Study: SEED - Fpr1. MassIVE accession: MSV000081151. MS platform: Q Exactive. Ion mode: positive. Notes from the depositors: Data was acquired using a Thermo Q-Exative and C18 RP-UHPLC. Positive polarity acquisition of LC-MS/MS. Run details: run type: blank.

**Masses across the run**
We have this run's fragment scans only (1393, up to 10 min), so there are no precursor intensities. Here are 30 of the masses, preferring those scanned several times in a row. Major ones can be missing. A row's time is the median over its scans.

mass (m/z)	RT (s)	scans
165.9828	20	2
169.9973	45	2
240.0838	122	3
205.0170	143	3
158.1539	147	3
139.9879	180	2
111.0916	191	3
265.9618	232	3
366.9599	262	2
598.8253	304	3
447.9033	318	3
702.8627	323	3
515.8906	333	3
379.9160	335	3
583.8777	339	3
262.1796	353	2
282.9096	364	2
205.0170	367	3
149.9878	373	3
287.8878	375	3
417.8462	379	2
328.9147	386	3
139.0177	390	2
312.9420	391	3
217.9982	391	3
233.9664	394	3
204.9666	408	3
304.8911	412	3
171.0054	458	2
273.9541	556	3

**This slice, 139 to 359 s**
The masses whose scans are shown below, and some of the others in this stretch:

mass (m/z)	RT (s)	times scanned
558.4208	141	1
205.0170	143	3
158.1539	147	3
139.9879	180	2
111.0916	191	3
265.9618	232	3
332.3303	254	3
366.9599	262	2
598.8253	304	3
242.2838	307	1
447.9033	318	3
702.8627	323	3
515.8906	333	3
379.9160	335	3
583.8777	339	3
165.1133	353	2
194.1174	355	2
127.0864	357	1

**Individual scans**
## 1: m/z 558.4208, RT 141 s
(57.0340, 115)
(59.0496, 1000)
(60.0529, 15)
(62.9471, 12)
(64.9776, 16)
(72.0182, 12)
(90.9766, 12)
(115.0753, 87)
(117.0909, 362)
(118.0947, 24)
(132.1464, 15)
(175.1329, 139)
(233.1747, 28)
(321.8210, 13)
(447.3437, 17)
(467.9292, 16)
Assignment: PPG (9), CC(O)COC(C)COC(C)COC(C)COC(C)COC(C)COC(C)COC(C)COC(C)CO; C27H56O10, [M+NH4]+. No standard was run. Estimated probability 0.97.
Annotated peaks:
57.0340 = C3H5O+
59.0496 = C3H7O+
115.0753 = C6H11O2+
117.0909 = C6H13O2+
175.1329 = C9H19O3+
Candidates for C27H56O10 [M+NH4]+, with the chance of each:
PPG (9), CC(O)COC(C)COC(C)COC(C)COC(C)COC(C)COC(C)COC(C)COC(C)CO, p=0.97
not listed, p=0.03

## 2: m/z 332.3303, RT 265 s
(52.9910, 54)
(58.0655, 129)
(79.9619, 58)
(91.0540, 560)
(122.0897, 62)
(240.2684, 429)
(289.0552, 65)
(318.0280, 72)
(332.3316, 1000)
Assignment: [M]+ of C23H42N: Benzyl-dimethyl-tetradecylammonium, CCCCCCCCCCCCCC[N+](C)(C)Cc1ccccc1, or an isomer much like it. Estimated probability 0.93.
Annotated peaks:
58.0655 = C3H8N+
91.0540 = C7H7+
240.2684 = C16H34N+ (C7H8 lost)
332.3316 = C23H42N+ (precursor)
Candidates for C23H42N [M]+, with the chance of each:
Benzyl-dimethyl-tetradecylammonium, CCCCCCCCCCCCCC[N+](C)(C)Cc1ccccc1, p=0.47
not listed, p=0.53

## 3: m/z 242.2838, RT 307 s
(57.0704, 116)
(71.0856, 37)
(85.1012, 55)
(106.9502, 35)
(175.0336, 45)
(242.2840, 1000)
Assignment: Ion formula C16H36N+; adduct and structure open. Estimated probability 1.00.
Annotated peaks:
57.0704 = C4H9+
71.0856 = C5H11+
85.1012 = C6H13+
242.2840 = C16H36N+ (precursor)

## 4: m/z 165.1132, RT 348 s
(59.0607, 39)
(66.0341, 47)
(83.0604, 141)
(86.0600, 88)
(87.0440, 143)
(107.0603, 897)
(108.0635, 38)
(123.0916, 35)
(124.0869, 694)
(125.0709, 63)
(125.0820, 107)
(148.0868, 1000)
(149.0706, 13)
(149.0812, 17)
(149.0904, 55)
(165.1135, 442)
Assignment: Ion formula C8H13N4+; adduct and structure open. Estimated probability 1.00.
Annotated peaks:
66.0341 = C4H4N+ (C4H9N3 lost)
83.0604 = C4H7N2+ (C4H6N2 lost)
107.0603 = C6H7N2+ (C2H6N2 lost)
124.0869 = C6H10N3+ (C2H3N lost)
125.0820 = C5H9N4+ (C3H4 lost)
148.0868 = C8H10N3+ (NH3 lost)
165.1135 = C8H13N4+ (precursor)

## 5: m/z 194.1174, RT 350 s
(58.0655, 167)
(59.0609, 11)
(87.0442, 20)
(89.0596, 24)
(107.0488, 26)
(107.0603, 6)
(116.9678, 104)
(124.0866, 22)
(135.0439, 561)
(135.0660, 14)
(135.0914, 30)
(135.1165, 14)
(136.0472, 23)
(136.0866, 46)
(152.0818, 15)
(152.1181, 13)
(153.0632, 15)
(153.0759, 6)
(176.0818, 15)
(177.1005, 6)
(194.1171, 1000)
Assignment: Ion formula C11H16NO2+; adduct and structure open. Estimated probability 1.00.
Annotated peaks:
58.0655 = C3H8N+
107.0488 = C7H7O+ (C4H9NO lost)
135.0439 = C8H7O2+ (C3H9N lost)
194.1171 = C11H16NO2+ (precursor)
Candidates for C11H16NO2 [M]+, with the chance of each:
(4-carboxyphenyl)methyl-trimethylazanium, C[N+](C)(C)Cc1ccc(C(=O)O)cc1, p=0.24
not listed, p=0.76

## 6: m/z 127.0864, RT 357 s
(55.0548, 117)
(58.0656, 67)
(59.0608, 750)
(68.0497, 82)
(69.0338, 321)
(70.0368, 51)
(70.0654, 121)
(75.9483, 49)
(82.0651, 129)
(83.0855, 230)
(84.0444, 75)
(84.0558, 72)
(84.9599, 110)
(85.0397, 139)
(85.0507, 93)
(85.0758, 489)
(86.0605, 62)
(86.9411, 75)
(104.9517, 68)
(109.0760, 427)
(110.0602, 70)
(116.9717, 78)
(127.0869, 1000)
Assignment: Likely formula C6H10N2O ([M+H]+, ion C6H11N2O+). Estimated probability 0.88.
Annotated peaks:
55.0548 = C4H7+ (C2H4N2O lost)
58.0656 = C3H8N+ (C3H3NO lost)
59.0608 = C2H7N2+ (C4H4O lost)
68.0497 = C4H6N+ (C2H5NO lost)
69.0338 = C4H5O+ (C2H6N2 lost)
70.0654 = C4H8N+ (C2H3NO lost)
82.0651 = C5H8N+ (CH3NO lost)
84.0444 = C4H6NO+ (C2H5N lost)
85.0397 = C3H5N2O+ (C3H6 lost)
85.0758 = C4H9N2+ (C2H2O lost)
86.0605 = C4H8NO+ (C2H3N lost)
109.0760 = C6H9N2+ (H2O lost)
110.0602 = C6H8NO+ (NH3 lost)
127.0869 = C6H11N2O+ (precursor)
Candidates for C6H10N2O [M+H]+, with the chance of each:
2,4-dimethyl-4,5-dihydro-1H-pyrimidin-6-one, CC1=NC(C)CC(=O)N1, p=0.45
2-methyl-1,4,5,6-tetrahydro-1,3-diazepin-7-one, CC1=NCCCC(=O)N1, p=0.06
not listed, p=0.49

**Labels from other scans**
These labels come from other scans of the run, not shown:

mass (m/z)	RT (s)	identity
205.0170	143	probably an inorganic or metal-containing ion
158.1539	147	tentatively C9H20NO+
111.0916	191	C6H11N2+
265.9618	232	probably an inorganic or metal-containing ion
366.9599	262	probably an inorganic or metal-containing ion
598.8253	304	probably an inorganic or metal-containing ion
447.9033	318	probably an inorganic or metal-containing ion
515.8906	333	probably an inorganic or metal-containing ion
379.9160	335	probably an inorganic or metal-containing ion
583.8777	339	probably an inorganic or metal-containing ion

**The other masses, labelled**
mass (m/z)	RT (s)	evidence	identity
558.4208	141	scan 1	PPG (9), C27H56O10 [M+NH4]+, usually a lab contaminant
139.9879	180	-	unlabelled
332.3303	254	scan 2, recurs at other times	Benzyl-dimethyl-tetradecylammonium or an isomer, C23H42N [M]+, usually a lab contaminant (perhaps background, or a peak's tail)
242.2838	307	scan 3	C16H36N+
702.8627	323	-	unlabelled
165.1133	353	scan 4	C8H13N4+
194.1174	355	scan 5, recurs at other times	C11H16NO2+ (perhaps background, or a peak's tail)
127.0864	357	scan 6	probably C6H10N2O [M+H]+